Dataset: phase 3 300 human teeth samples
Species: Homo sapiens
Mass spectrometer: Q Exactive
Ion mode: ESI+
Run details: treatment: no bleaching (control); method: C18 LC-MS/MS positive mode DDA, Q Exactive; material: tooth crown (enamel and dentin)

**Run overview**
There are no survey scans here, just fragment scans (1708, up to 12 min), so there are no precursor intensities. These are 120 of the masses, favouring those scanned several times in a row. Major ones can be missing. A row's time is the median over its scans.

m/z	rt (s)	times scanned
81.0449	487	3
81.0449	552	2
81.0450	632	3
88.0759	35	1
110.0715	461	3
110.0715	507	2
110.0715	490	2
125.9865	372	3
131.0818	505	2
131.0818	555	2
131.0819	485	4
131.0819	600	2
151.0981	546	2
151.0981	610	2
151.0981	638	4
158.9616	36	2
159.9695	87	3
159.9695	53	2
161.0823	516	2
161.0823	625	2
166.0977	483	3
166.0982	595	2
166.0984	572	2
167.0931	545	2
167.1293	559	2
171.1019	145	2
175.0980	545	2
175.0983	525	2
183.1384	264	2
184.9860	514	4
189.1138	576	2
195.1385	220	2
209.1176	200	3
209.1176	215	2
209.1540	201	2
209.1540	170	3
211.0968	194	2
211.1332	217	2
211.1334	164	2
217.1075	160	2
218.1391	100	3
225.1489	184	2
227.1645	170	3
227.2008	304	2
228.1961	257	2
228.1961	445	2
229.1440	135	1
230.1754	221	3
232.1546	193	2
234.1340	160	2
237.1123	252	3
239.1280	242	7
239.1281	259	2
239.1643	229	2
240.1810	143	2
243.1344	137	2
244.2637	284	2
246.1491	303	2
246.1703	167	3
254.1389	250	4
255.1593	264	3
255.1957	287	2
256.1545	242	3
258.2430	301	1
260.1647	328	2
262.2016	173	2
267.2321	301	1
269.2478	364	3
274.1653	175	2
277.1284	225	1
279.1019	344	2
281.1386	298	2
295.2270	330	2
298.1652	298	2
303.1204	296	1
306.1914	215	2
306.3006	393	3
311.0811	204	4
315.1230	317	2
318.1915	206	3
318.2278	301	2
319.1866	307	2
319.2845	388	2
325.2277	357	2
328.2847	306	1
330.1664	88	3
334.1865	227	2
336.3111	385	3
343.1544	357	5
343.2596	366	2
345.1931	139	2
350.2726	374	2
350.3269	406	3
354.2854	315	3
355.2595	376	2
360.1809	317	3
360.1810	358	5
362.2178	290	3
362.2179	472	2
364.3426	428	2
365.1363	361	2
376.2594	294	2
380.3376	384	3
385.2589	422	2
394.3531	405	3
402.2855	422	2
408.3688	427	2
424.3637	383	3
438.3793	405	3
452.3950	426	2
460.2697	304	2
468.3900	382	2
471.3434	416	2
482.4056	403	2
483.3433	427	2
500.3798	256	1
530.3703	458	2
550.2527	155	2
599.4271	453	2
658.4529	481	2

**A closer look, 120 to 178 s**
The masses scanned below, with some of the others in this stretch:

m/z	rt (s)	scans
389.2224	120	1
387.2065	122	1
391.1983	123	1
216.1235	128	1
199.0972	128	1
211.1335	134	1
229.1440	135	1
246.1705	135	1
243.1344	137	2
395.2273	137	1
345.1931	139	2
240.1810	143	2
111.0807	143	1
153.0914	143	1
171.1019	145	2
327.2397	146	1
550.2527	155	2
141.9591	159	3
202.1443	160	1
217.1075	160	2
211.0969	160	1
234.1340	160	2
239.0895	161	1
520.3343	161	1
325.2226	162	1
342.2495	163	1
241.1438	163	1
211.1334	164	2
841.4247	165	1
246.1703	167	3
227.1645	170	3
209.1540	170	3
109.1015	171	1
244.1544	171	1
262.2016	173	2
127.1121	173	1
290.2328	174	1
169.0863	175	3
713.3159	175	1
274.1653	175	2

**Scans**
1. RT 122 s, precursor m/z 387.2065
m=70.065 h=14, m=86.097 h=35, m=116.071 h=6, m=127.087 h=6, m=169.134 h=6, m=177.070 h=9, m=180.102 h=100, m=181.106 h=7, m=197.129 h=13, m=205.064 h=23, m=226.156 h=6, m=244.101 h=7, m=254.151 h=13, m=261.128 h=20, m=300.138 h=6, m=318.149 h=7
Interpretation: Best ion formula, uncertain: C17H31N4O4S+. Estimated probability 0.84.
Annotated peaks:
- 318.149 C13H24N3O4S+ (loss of C4H7N)
- 300.138 C13H22N3O3S+ (loss of C4H9NO)
- 261.128 C11H21N2O3S+
- 254.151 C12H20N3O3+
- 244.101 C11H18NO3S+
- 226.156 C11H20N3O2+
- 197.129 C10H17N2O2+
- 180.102 C10H14NO2+
- 169.134 C9H17N2O+
- 127.087 C6H11N2O+
- 116.071 C5H10NO2+
- 86.097 C5H12N+
- 70.065 C4H8N+

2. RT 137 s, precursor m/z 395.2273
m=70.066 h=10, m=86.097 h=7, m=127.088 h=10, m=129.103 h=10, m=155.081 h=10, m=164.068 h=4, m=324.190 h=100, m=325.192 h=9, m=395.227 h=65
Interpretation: Ion C17H32N4NaO5+, likely [M+Na]+ of C17H32N4O5; structure open. Estimated probability 0.88. Class: Polypeptides. This ion alone may not settle the call.
Annotated peaks:
- 395.227 precursor
- 324.190 C14H27N3NaO4+ (loss of C3H5NO)
- 164.068 C7H11NNaO2+
- 155.081 C7H11N2O2+
- 129.103 C6H13N2O+
- 127.088 C6H11N2O+
- 86.097 C5H12N+
- 70.066 C4H8N+

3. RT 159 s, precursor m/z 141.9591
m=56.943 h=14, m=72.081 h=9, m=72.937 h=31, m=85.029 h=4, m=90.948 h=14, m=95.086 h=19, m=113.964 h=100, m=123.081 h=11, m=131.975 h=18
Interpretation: Likely iron adduct ion: FeC3H4NO2+. Estimated probability 0.97.

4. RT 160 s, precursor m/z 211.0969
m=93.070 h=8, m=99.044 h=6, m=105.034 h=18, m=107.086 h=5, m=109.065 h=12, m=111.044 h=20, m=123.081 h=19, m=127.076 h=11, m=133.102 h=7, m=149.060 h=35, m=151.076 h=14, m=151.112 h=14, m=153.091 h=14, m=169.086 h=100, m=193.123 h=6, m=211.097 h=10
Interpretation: Ion formula C11H15O4+; adduct and structure open. Estimated probability 0.99.
Annotated peaks:
- 211.097 precursor
- 169.086 C9H13O3+ (loss of C2H2O)
- 153.091 C9H13O2+ (loss of C2H2O2)
- 151.076 C9H11O2+ (loss of C2H4O2)
- 149.060 C9H9O2+ (loss of C2H6O2)
- 133.102 C10H13+ (loss of CH2O4)
- 127.076 C7H11O2+ (loss of C4H4O2)
- 123.081 C8H11O+ (loss of C3H4O3)
- 111.044 C6H7O2+
- 109.065 C7H9O+
- 107.086 C8H11+
- 105.034 C7H5O+
- 99.044 C5H7O2+
- 93.070 C7H9+

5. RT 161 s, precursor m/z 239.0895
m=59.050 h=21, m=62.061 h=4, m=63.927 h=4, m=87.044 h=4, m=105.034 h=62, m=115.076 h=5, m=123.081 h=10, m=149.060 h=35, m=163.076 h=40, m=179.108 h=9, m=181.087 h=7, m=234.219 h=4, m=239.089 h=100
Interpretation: [M+Na]+ of C10H16O5; best candidate, uncertain: Lactone G (AA-DEG), O=C1CCCCC(=O)OCCOCCO1. This ion alone may not settle the call. Estimated probability 0.58.
Annotated peaks:
- 239.089 precursor
- 181.087 C10H13O3+
- 163.076 C10H11O2+
- 149.060 C9H9O2+
- 123.081 C8H11O+
- 115.076 C6H11O2+
- 105.034 C7H5O+
- 87.044 C4H7O2+
- 59.050 C3H7O+

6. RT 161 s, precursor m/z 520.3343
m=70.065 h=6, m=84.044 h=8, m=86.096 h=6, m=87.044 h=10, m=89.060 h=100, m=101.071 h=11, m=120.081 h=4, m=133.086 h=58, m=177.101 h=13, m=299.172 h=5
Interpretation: [M+NH4]+ of C22H46O12; best candidate, uncertain: undecaethylene glycol, OCCOCCOCCOCCOCCOCCOCCOCCOCCOCCOCCO. Estimated probability 0.55. Class: Organooxygen compounds.
Annotated peaks:
- 299.172 C12H27O8+
- 133.086 C6H13O3+
- 89.060 C4H9O2+
- 87.044 C4H7O2+
Possible structures for C22H46O12 [M+NH4]+ (probability):
- undecaethylene glycol, OCCOCCOCCOCCOCCOCCOCCOCCOCCOCCOCCO, p=0.55
- something else, p=0.45

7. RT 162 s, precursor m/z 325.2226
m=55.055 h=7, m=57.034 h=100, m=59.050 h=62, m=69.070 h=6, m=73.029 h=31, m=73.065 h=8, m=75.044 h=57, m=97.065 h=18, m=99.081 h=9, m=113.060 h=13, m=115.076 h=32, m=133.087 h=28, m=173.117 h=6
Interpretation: Ion C15H33O7+, likely [M+H]+ of C15H32O7; structure open. Estimated probability 0.93.
Annotated peaks:
- 173.117 C9H17O3+
- 133.087 C6H13O3+
- 115.076 C6H11O2+
- 113.060 C6H9O2+
- 99.081 C6H11O+
- 97.065 C6H9O+
- 75.044 C3H7O2+
- 73.065 C4H9O+
- 73.029 C3H5O2+
- 69.070 C5H9+
- 59.050 C3H7O+
- 57.034 C3H5O+
- 55.055 C4H7+
Possible structures for C15H32O7 [M+H]+ (probability):
- CC(O)COCC(COCC(C)OCC(C)O)OCC(C)O, p=0.12
- CC(O)COC(C)COCC(O)COC(C)COC(C)CO, p=0.05
- something else, p=0.83

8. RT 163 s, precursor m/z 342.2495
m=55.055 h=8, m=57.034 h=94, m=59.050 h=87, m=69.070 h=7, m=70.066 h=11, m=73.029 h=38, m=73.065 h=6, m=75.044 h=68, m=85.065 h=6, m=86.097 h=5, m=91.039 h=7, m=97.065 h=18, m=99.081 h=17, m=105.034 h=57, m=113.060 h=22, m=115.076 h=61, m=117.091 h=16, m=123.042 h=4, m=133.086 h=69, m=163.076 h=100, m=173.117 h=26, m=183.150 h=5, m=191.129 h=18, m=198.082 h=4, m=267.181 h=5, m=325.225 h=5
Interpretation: Appears at about the same time as scan 7, and together they fit one molecule, C15H32O7, as [M+H]+ there and [M+NH4]+ here. The ion is then C15H36NO7+.
Annotated peaks:
- 267.181 C12H27O6+ (loss of C3H9NO)
- 173.117 C9H17O3+
- 163.076 C10H11O2+
- 133.086 C6H13O3+
- 117.091 C6H13O2+
- 115.076 C6H11O2+
- 113.060 C6H9O2+
- 105.034 C7H5O+
- 99.081 C6H11O+
- 97.065 C6H9O+
- 91.039 C3H7O3+
- 85.065 C5H9O+
- 75.044 C3H7O2+
- 73.065 C4H9O+
- 73.029 C3H5O2+
- 69.070 C5H9+
- 59.050 C3H7O+
- 57.034 C3H5O+
- 55.055 C4H7+
Possible structures for C15H32O7 [M+NH4]+ (probability):
- CC(O)COCC(COCC(C)OCC(C)O)OCC(C)O, p=0.10
- something else, p=0.90

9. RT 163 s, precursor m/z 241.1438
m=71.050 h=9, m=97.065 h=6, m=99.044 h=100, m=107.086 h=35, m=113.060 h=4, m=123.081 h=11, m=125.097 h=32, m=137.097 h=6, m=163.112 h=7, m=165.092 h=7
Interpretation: Ion formula C13H21O4+; adduct and structure open. Estimated probability 0.99.
Annotated peaks:
- 165.092 C10H13O2+ (loss of C3H8O2)
- 163.112 C11H15O+ (loss of C2H6O3)
- 137.097 C9H13O+
- 125.097 C8H13O+
- 123.081 C8H11O+
- 113.060 C6H9O2+
- 107.086 C8H11+
- 99.044 C5H7O2+
- 97.065 C6H9O+
- 71.050 C4H7O+

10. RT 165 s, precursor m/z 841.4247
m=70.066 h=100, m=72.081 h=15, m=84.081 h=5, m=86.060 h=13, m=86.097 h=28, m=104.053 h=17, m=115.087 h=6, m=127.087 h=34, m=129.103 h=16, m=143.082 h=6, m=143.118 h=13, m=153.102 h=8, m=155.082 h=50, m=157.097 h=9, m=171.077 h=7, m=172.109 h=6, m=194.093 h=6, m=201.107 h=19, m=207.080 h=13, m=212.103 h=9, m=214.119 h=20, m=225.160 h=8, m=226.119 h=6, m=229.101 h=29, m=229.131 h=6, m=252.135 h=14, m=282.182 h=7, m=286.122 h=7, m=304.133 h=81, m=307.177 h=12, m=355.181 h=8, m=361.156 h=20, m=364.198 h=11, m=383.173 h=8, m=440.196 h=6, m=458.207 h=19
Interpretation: Small ions: 172.109 C7H14N3O2+, 171.077 C7H11N2O3+, 157.097 C7H13N2O2+, 155.082 C7H11N2O2+, 153.102 C8H13N2O+, 143.118 C7H15N2O+, 143.082 C6H11N2O2+, 129.103 C6H13N2O+, 127.087 C6H11N2O+, 115.087 C5H11N2O+, 86.097 C5H12N+, 86.060 C4H8NO+, 84.081 C5H10N+, 72.081 C4H10N+, 70.066 C4H8N+. Possible markers: 86.097 (leucine or isoleucine immonium), 70.066 (proline immonium). No formula scored well. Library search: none.

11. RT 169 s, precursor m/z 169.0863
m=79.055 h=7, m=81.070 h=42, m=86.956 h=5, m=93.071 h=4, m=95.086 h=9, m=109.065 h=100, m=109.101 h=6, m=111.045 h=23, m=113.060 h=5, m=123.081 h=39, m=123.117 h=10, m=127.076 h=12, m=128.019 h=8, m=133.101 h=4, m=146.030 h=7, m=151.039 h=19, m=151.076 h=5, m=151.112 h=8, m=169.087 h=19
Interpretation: Ion C9H13O3+, likely [M+H]+ of C9H12O3; structure open. Estimated probability 0.80.
Annotated peaks:
- 169.087 precursor
- 151.076 C9H11O2+ (loss of H2O)
- 127.076 C7H11O2+ (loss of C2H2O)
- 123.081 C8H11O+ (loss of CH2O2)
- 113.060 C6H9O2+ (loss of C3H4O)
- 111.045 C6H7O2+ (loss of C3H6O)
- 109.065 C7H9O+ (loss of C2H4O2)
- 95.086 C7H11+ (loss of C2H2O3)
- 93.071 C7H9+ (loss of C2H4O3)
- 81.070 C6H9+ (loss of C3H4O3)
- 79.055 C6H7+ (loss of C3H6O3)
Possible structures for C9H12O3 [M+H]+ (probability):
- 3,5-dimethyl-5-(2-oxopropyl)furan-2-one, CC(=O)CC1(C)C=C(C)C(=O)O1, p=0.10
- 3-methyl-2-(3-oxobutyl)-2H-furan-5-one, CC(=O)CCC1OC(=O)C=C1C, p=0.08
- CC(=O)CC1(C)OC(C)=CC1=O (in silico), p=0.04
- something else, p=0.78

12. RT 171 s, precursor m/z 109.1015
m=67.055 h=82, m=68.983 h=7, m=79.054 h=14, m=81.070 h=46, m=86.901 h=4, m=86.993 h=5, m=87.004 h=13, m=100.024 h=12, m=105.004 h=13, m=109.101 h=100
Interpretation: Ion formula C8H13+; adduct and structure open. Estimated probability 1.00.
Annotated peaks:
- 109.101 precursor
- 81.070 C6H9+ (loss of C2H4)
- 79.054 C6H7+ (loss of C2H6)
- 67.055 C5H7+ (loss of C3H6)

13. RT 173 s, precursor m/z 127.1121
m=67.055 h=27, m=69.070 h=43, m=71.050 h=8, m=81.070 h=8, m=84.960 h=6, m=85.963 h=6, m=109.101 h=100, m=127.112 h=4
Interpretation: Ion formula C8H15O+; adduct and structure open. Estimated probability 1.00.
Annotated peaks:
- 127.112 precursor
- 109.101 C8H13+ (loss of H2O)
- 81.070 C6H9+ (loss of C2H6O)
- 71.050 C4H7O+ (loss of C4H8)
- 69.070 C5H9+ (loss of C3H6O)
- 67.055 C5H7+ (loss of C3H8O)

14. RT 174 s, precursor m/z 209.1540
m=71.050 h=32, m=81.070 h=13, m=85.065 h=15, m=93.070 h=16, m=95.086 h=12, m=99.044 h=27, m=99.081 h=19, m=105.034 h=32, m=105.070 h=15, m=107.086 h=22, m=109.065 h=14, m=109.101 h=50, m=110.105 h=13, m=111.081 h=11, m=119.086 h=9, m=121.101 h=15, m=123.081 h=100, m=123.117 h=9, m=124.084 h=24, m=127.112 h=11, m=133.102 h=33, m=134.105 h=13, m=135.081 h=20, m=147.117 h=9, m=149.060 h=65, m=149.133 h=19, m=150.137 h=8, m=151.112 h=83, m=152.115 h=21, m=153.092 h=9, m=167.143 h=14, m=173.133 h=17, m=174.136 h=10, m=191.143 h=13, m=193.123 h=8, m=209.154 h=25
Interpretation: Ion C13H21O2+, likely [M+H]+ of C13H20O2; structure open. Estimated probability 0.79.
Annotated peaks:
- 209.154 precursor
- 193.123 C12H17O2+ (loss of CH4)
- 191.143 C13H19O+ (loss of H2O)
- 173.133 C13H17+ (loss of 2 H2O)
- 167.143 C11H19O+ (loss of C2H2O)
- 153.092 C9H13O2+ (loss of C4H8)
- 151.112 C10H15O+ (loss of C3H6O)
- 149.133 C11H17+ (loss of C2H4O2)
- 147.117 C11H15+ (loss of C2H6O2)
- 135.081 C9H11O+ (loss of C4H10O)
- 133.102 C10H13+ (loss of C3H8O2)
- 127.112 C8H15O+ (loss of C5H6O)
- 123.117 C9H15+ (loss of C4H6O2)
- 123.081 C8H11O+ (loss of C5H10O)
- 121.101 C9H13+ (loss of C4H8O2)
- 119.086 C9H11+ (loss of C4H10O2)
- 111.081 C7H11O+ (loss of C6H10O)
- 109.101 C8H13+
- 109.065 C7H9O+
- 107.086 C8H11+
- 105.070 C8H9+
- 105.034 C7H5O+
- 99.081 C6H11O+
- 99.044 C5H7O2+
- 95.086 C7H11+
- 93.070 C7H9+
- 85.065 C5H9O+
- 81.070 C6H9+
- 71.050 C4H7O+
Possible structures for C13H20O2 [M+H]+ (probability):
- CC(=O)C=CC12OC1(C)CCCC2(C)C, p=0.22
- 3,5,5-trimethyl-4-(3-oxobutyl)cyclohex-2-en-1-one, CC(=O)CCC1C(C)=CC(=O)CC1(C)C, p=0.09
- something else, p=0.69

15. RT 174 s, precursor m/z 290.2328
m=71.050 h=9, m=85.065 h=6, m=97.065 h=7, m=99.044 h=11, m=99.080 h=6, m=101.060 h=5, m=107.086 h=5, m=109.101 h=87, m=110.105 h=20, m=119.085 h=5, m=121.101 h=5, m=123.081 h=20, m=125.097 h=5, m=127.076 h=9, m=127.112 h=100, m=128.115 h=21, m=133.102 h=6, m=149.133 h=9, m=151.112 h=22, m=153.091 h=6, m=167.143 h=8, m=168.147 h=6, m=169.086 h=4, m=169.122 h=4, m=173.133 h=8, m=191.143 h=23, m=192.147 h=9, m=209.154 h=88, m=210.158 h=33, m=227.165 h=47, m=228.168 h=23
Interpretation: Ion C15H32NO4+, likely [M+NH4]+ of C15H28O4; structure open. Estimated probability 0.84.
Annotated peaks:
- 227.165 C13H23O3+
- 209.154 C13H21O2+
- 191.143 C13H19O+
- 173.133 C13H17+
- 153.091 C9H13O2+
- 151.112 C10H15O+
- 149.133 C11H17+
- 133.102 C10H13+
- 127.112 C8H15O+
- 127.076 C7H11O2+
- 125.097 C8H13O+
- 123.081 C8H11O+
- 121.101 C9H13+
- 119.085 C9H11+
- 109.101 C8H13+
- 107.086 C8H11+
- 101.060 C5H9O2+
- 99.080 C6H11O+
- 99.044 C5H7O2+
- 97.065 C6H9O+
- 85.065 C5H9O+
- 71.050 C4H7O+

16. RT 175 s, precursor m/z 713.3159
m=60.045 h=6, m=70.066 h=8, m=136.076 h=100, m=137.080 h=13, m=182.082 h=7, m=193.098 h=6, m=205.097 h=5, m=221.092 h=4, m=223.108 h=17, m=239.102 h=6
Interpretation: Ion formula C34H45N6O11+; adduct and structure open. Estimated probability 0.99. Class: Polypeptides.
Annotated peaks:
- 223.108 C11H15N2O3+
- 221.092 C11H13N2O3+
- 205.097 C11H13N2O2+
- 193.098 C10H13N2O2+
- 182.082 C9H12NO3+
- 136.076 C8H10NO+
- 70.066 C4H8N+
- 60.045 C2H6NO+

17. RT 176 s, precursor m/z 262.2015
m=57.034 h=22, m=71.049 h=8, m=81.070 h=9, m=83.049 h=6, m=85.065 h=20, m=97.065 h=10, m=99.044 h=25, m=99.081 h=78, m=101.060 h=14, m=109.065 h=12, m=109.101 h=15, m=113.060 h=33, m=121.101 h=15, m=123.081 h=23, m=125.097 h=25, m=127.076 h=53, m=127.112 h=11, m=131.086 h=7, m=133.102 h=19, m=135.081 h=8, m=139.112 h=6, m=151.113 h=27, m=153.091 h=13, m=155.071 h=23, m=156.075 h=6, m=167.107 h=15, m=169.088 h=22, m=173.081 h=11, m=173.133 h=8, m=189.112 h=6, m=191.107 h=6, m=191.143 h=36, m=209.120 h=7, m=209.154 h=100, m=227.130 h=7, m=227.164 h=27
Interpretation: Ion C13H28NO4+, likely [M+NH4]+ of C13H24O4; structure open. Estimated probability 0.99.
Annotated peaks:
- 227.164 C13H23O3+ (loss of H2O + NH3)
- 209.154 C13H21O2+ (loss of 2 H2O + NH3)
- 191.143 C13H19O+
- 189.112 C9H17O4+ (loss of C4H11N)
- 173.133 C13H17+
- 167.107 C10H15O2+
- 151.113 C10H15O+
- 139.112 C9H15O+
- 135.081 C9H11O+
- 133.102 C10H13+
- 131.086 C10H11+
- 127.112 C8H15O+
- 127.076 C7H11O2+
- 125.097 C8H13O+
- 123.081 C8H11O+
- 121.101 C9H13+
- 113.060 C6H9O2+
- 109.101 C8H13+
- 109.065 C7H9O+
- 101.060 C5H9O2+
- 99.081 C6H11O+
- 99.044 C5H7O2+
- 97.065 C6H9O+
- 85.065 C5H9O+
- 83.049 C5H7O+
- 81.070 C6H9+
- 71.049 C4H7O+
- 57.034 C3H5O+

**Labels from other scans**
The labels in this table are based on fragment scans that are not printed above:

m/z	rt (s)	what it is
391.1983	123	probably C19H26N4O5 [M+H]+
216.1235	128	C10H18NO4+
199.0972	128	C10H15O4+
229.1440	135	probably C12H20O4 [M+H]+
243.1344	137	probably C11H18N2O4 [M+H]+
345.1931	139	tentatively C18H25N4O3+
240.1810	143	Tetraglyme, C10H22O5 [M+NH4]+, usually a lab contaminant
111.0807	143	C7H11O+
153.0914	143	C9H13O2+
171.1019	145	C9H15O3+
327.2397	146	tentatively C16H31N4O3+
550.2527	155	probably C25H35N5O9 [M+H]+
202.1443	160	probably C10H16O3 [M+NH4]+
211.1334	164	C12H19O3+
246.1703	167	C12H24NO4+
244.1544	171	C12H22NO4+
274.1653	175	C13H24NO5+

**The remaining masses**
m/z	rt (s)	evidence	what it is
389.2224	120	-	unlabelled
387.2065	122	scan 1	tentatively C17H31N4O4S+
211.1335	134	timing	probably [M+H-H2O]+ of the molecule that gives 229.1440 (C12H20O4)
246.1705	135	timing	probably [M+NH4]+ of the molecule that gives 229.1440 (C12H20O4)
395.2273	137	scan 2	probably C17H32N4O5 [M+Na]+
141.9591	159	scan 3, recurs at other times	probably an iron adduct ion (perhaps background, or a peak's tail)
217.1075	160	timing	probably [M+H]+ of the molecule that gives 239.0895 (tentatively Lactone G (AA-DEG)), usually a lab contaminant
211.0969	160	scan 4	C11H15O4+
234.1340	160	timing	probably [M+NH4]+ of the molecule that gives 239.0895 (tentatively Lactone G (AA-DEG)), usually a lab contaminant
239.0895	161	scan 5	tentatively Lactone G (AA-DEG), C10H16O5 [M+Na]+, usually a lab contaminant
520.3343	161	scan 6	tentatively undecaethylene glycol, C22H46O12 [M+NH4]+, usually a lab contaminant
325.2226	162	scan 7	probably C15H32O7 [M+H]+
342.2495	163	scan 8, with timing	probably [M+NH4]+ of the molecule that gives 325.2226 (C15H32O7)
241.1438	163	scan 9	C13H21O4+
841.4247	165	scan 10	unlabelled
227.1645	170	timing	probably [M+H-H2O]+ of the molecule that gives 262.2016 (C13H24O4)
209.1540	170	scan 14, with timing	probably [M+H-2H2O]+ of the molecule that gives 262.2016 (C13H24O4)
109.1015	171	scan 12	C8H13+
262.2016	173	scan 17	probably C13H24O4 [M+NH4]+
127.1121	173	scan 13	C8H15O+
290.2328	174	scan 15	probably C15H28O4 [M+NH4]+
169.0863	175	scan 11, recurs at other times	probably C9H12O3 [M+H]+ (perhaps background, or a peak's tail)
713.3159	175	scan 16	C34H45N6O11+

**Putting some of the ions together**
- At 135 s, 3 masses probably come from one molecule, C12H20O4: 229.1440 [M+H]+, 246.1705 [M+NH4]+ and 211.1335 [M+H-H2O]+.
- At 161 s, 3 masses probably come from one molecule, tentatively Lactone G (AA-DEG) (C10H16O5), usually a lab contaminant: 239.0895 [M+Na]+, 217.1075 [M+H]+ and 234.1340 [M+NH4]+.
- At 162 s, 2 masses probably come from one molecule, C15H32O7: 325.2226 [M+H]+ and 342.2495 [M+NH4]+.
- At 173 s, 3 masses probably come from one molecule, C13H24O4: 262.2016 [M+NH4]+, 227.1645 [M+H-H2O]+ and 209.1540 [M+H-2H2O]+.